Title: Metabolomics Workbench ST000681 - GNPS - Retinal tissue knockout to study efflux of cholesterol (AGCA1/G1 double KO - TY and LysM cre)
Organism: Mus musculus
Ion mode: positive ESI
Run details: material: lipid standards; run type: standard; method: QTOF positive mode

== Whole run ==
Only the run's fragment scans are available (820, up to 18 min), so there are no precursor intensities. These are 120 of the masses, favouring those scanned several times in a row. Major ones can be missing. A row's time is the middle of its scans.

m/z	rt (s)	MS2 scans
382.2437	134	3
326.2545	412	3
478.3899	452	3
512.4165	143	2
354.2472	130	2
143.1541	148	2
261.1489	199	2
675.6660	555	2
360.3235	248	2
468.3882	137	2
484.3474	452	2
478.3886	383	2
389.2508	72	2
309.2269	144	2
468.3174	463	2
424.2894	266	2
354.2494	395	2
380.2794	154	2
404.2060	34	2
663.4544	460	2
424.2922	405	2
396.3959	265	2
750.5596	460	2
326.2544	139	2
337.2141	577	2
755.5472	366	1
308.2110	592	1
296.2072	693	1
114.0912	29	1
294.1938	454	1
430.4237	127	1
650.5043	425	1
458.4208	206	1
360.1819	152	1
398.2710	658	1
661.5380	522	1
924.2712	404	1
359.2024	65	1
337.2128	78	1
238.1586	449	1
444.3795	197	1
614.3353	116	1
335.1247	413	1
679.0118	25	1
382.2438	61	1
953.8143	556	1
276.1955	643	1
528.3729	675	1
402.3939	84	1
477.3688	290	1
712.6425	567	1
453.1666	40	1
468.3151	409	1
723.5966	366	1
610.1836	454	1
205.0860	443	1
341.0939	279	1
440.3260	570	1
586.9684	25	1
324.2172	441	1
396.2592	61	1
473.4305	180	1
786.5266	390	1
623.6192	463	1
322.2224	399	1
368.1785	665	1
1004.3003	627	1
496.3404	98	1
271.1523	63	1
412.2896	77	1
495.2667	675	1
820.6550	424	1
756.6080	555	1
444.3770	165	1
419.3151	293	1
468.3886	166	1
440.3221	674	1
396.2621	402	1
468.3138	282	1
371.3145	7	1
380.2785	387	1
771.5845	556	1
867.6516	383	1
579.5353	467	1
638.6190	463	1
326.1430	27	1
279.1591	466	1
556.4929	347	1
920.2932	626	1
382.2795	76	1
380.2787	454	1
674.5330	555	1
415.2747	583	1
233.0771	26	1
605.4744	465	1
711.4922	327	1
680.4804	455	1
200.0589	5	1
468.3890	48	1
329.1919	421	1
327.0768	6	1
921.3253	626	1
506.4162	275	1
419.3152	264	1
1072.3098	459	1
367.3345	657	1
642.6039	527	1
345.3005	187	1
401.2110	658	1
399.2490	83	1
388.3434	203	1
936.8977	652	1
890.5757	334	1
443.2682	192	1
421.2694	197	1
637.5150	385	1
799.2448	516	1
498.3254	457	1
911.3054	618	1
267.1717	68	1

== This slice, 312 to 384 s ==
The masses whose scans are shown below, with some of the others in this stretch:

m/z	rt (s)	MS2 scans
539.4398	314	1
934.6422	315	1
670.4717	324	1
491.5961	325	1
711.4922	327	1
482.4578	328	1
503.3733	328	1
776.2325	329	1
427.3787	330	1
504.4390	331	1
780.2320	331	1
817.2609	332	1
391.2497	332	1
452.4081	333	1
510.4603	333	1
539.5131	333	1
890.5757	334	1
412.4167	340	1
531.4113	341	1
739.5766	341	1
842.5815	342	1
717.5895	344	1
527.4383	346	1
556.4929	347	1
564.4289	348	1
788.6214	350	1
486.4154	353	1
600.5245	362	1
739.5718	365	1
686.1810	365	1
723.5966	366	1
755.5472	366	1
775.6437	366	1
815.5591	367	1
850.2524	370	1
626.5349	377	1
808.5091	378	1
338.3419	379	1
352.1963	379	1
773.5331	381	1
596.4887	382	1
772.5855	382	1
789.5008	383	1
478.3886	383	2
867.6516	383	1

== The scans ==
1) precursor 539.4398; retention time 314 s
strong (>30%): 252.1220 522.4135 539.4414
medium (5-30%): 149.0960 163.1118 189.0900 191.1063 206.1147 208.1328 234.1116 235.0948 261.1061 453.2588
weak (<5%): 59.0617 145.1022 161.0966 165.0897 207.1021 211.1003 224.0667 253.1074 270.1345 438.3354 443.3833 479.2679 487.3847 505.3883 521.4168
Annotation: Ion formula probably C31H59N2O5+.
Assigned peaks: 149.0960 C10H13O+; 163.1118 C11H15O+; 189.0900 C12H13O2+; 191.1063 C12H15O2+; 208.1328 C12H18NO2+; 234.1116 C13H16NO3+; 252.1220 C13H18NO4+; 522.4135 C31H56NO5+; 539.4414 C31H59N2O5+ (precursor)

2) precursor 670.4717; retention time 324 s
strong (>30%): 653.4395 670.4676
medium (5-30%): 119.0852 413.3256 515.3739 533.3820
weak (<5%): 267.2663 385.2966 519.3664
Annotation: Ion C40H64NO7+, likely [M+NH4]+ of C40H60O7; structure open.
Assigned peaks: 119.0852 C9H11+; 413.3256 C24H45O5+; 515.3739 C32H51O5+; 519.3664 C31H51O6+; 533.3820 C32H53O6+; 653.4395 C40H61O7+; 670.4676 C40H64NO7+ (precursor)

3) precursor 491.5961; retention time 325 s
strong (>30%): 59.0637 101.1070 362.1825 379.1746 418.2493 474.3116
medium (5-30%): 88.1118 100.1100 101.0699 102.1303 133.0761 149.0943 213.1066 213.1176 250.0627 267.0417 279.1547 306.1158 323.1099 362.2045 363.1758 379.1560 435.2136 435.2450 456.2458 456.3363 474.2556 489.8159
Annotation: Low-mass fragments fit 133.0761 C8H9N2+, 101.1070 C5H13N2+, 88.1118 C5H14N+.

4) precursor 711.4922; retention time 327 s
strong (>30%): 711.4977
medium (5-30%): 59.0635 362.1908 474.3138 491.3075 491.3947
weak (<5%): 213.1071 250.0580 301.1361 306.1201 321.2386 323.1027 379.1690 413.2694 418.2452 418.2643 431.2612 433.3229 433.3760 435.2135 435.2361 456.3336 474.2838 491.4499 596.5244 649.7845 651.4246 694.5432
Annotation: Ion formula probably C42H67N2O7+. Another ion of the same compound would help confirm this.
Assigned peaks: 213.1071 C6H17N2O6+; 306.1201 C15H18N2O5+•; 321.2386 C15H33N2O5+; 323.1027 C18H15N2O4+; 362.1908 C27H24N+; 379.1690 C27H23O2+; 413.2694 C26H37O4+; 418.2452 C23H34N2O5+•; 433.3229 C29H41N2O+; 435.2135 C22H31N2O7+; 435.2361 C24H35O7+; 474.2838 C27H40NO6+; 474.3138 C32H42O3+•; 491.3947 C27H55O7+; 491.4499 C35H57N+•; 651.4246 C40H59O7+; 711.4977 C42H67N2O7+ (precursor)

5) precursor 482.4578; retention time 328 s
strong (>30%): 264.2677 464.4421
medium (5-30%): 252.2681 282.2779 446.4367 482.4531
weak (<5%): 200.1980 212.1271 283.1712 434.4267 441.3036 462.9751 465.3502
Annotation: ceramide; Cer 18:1;O2/12:0; C30H59NO3; [M+H]+.
Assigned peaks: 252.2681 C17H34N+; 264.2677 C18H34N+; 282.2779 C18H36NO+; 446.4367 C30H56NO+; 482.4531 C30H60NO3+ (precursor)

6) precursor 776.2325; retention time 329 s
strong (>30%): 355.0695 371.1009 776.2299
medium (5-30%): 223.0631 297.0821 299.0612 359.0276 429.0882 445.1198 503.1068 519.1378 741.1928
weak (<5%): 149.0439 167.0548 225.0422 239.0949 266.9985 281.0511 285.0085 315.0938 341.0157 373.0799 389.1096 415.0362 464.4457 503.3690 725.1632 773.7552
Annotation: Reads as siloxane background ion.

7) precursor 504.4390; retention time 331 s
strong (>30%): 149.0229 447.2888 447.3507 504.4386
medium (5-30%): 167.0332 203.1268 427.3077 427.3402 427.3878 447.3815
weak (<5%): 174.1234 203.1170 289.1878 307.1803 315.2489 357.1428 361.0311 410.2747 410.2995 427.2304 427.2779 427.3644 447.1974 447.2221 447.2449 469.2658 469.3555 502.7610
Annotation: Elutes with scan 5, and together they fit one molecule, C30H59NO3, as [M+H]+ there and [M+Na]+ here. That would make the ion C30H59NNaO3+.

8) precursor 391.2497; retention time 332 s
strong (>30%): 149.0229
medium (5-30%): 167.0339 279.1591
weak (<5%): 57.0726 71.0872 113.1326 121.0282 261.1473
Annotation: Tentative formulas, best first: C23H35O5+ 0.36.

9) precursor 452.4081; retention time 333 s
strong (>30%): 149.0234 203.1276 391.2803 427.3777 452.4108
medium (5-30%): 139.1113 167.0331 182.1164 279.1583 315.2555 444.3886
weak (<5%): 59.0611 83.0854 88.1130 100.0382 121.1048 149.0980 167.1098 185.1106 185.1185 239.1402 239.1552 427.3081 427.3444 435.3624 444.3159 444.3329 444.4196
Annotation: Ion formula probably C28H54NO3+. This scan alone may not settle the call.

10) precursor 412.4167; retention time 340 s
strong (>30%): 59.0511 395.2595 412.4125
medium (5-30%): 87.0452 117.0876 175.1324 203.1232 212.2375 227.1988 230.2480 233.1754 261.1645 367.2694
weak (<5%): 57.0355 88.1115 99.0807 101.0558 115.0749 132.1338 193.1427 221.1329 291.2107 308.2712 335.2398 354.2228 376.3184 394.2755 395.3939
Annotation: Ion formula probably C26H54NO2+.

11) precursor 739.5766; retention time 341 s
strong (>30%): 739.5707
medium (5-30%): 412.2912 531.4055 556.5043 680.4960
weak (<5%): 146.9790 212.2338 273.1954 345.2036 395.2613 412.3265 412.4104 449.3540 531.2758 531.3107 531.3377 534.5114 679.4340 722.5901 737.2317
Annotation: Ion C40H81N2NaO6P+, likely [M+Na]+ of C40H81N2O6P; structure open. This scan alone may not settle the call.
Assigned peaks: 556.5043 C35H67NNaO2+; 680.4960 C37H72NNaO6P+; 739.5707 C40H81N2NaO6P+ (precursor)

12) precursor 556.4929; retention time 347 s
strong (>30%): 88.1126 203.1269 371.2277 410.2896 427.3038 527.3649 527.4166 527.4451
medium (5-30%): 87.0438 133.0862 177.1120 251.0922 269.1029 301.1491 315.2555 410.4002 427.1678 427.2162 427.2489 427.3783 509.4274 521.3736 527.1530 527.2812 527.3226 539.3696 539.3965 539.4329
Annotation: Low-mass fragments fit 133.0862 C6H13O3+, 88.1126 C5H14N+, 87.0438 C4H7O2+.

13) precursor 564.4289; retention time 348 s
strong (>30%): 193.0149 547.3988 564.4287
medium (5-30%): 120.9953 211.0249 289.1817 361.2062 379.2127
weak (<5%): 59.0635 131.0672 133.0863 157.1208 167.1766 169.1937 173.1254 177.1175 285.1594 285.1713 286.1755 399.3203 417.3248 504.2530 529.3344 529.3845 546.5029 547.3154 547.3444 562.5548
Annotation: Ion formula C30H62NO6S+; adduct and structure open. This scan alone may not settle the call.

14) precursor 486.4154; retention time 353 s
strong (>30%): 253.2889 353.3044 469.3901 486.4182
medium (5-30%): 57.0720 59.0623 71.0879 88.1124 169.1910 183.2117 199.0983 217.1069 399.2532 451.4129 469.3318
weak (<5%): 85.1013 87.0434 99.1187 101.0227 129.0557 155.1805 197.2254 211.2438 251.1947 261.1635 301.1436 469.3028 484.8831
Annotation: Tentative formulas, best first: C28H56NO5+ 0.94. Under C28H56NO5+: fragments: 469.3901 C28H53O5+, 353.3044 C22H41O3+, 253.2889 C18H37+, 217.1069 C10H17O5+, 197.2254 C14H29+.

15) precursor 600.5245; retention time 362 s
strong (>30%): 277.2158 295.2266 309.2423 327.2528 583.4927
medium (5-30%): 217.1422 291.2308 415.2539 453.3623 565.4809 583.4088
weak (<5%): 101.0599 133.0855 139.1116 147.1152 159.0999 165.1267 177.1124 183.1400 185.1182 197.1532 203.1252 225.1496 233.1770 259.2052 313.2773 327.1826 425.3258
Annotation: Ion C35H70NO6+, likely [M+NH4]+ of C35H66O6; structure open.
Assigned peaks: 217.1422 C11H21O4+; 277.2158 C18H29O2+; 291.2308 C19H31O2+; 295.2266 C18H31O3+; 309.2423 C19H33O3+; 327.2528 C19H35O4+; 565.4809 C35H65O5+; 583.4927 C35H67O6+

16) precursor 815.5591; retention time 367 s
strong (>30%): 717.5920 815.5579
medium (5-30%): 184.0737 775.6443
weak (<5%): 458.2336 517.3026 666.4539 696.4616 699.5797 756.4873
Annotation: Ion formula probably C48H80O8P+. Another ion of the same compound would help confirm this. Much of the strong signal is not assigned to this ion.

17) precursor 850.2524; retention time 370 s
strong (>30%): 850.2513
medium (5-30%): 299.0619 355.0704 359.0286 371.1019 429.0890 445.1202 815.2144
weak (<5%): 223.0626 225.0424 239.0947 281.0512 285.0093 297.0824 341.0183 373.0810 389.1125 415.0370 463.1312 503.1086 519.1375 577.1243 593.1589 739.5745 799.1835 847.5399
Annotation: Reads as siloxane background ion.

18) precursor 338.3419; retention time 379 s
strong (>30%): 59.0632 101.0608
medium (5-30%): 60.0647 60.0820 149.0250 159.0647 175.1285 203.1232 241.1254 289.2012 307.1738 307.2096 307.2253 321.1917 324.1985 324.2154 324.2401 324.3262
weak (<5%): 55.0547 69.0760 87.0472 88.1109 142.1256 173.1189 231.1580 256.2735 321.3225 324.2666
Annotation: Ion formula probably C22H44NO+. The call may need more than this one scan. Much of the strong signal is not assigned to this ion.

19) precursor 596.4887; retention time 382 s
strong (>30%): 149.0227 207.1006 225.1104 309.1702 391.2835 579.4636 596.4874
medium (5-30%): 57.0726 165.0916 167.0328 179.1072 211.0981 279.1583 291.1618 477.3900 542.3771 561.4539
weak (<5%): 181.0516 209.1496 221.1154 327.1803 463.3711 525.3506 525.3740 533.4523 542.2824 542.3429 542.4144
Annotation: Ion formula probably C35H66NO6+.
Assigned peaks: 149.0227 C8H5O3+; 165.0916 C10H13O2+; 167.0328 C8H7O4+; 179.1072 C11H15O2+; 207.1006 C12H15O3+; 279.1583 C16H23O4+; 309.1702 C17H25O5+; 579.4636 C35H63O6+; 596.4874 C35H66NO6+ (precursor)

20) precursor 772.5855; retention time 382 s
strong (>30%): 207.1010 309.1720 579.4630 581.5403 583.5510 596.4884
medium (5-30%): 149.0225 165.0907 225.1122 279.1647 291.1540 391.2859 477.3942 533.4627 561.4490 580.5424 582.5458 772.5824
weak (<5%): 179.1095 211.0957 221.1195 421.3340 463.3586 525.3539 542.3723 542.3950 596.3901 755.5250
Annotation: Ion formula probably C43H83NO8P+.
Assigned peaks: 149.0225 C8H5O3+; 165.0907 C10H13O2+; 207.1010 C12H15O3+; 211.0957 C11H15O4+; 225.1122 C12H17O4+; 309.1720 C20H23NO2+•; 477.3942 C30H53O4+; 542.3950 C30H57NO5P+; 561.4490 C35H61O5+; 582.5458 C36H72NO4+; 772.5824 C43H83NO8P+ (precursor)

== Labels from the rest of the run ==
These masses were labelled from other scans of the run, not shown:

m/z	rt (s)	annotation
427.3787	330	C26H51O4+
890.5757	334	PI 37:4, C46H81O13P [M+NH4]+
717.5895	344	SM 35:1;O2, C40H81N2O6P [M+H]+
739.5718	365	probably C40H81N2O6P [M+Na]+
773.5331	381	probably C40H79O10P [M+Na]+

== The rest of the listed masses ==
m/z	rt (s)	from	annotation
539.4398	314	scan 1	tentatively C31H59N2O5+
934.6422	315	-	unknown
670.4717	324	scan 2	probably C40H60O7 [M+NH4]+
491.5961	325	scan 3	unknown
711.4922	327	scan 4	tentatively C42H67N2O7+
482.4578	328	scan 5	Cer 18:1;O2/12:0, C30H59NO3 [M+H]+
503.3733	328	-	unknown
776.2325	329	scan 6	probably a siloxane background ion
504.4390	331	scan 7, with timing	probably [M+Na]+ of the molecule that gives 482.4578 (Cer 18:1;O2/12:0)
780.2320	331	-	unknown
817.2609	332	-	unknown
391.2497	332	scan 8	unknown
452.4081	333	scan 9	tentatively C28H54NO3+
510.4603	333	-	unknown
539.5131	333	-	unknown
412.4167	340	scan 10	tentatively C26H54NO2+
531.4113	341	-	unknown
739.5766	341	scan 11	probably C40H81N2O6P [M+Na]+
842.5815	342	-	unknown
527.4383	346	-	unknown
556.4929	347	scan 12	unknown
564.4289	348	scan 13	probably C30H62NO6S+
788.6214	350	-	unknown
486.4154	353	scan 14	unknown
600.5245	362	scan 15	probably C35H66O6 [M+NH4]+
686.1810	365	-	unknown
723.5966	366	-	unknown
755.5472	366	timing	probably [M+K]+ of the molecule that gives 739.5718 (C40H81N2O6P)
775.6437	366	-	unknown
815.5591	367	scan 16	tentatively C48H80O8P+ (the spectrum may be mixed)
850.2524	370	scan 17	probably a siloxane background ion
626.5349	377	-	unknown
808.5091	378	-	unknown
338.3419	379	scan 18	tentatively C22H44NO+ (the spectrum may be mixed)
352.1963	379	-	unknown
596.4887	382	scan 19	tentatively C35H66NO6+
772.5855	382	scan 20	tentatively C43H83NO8P+
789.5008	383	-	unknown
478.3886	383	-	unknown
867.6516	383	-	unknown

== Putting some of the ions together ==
- At 328 s, 2 masses probably come from one molecule, Cer 18:1;O2/12:0 (C30H59NO3): 482.4578 [M+H]+ and 504.4390 [M+Na]+.
- At 365 s, 2 masses probably come from one molecule, C40H81N2O6P: 739.5718 [M+Na]+ and 755.5472 [M+K]+.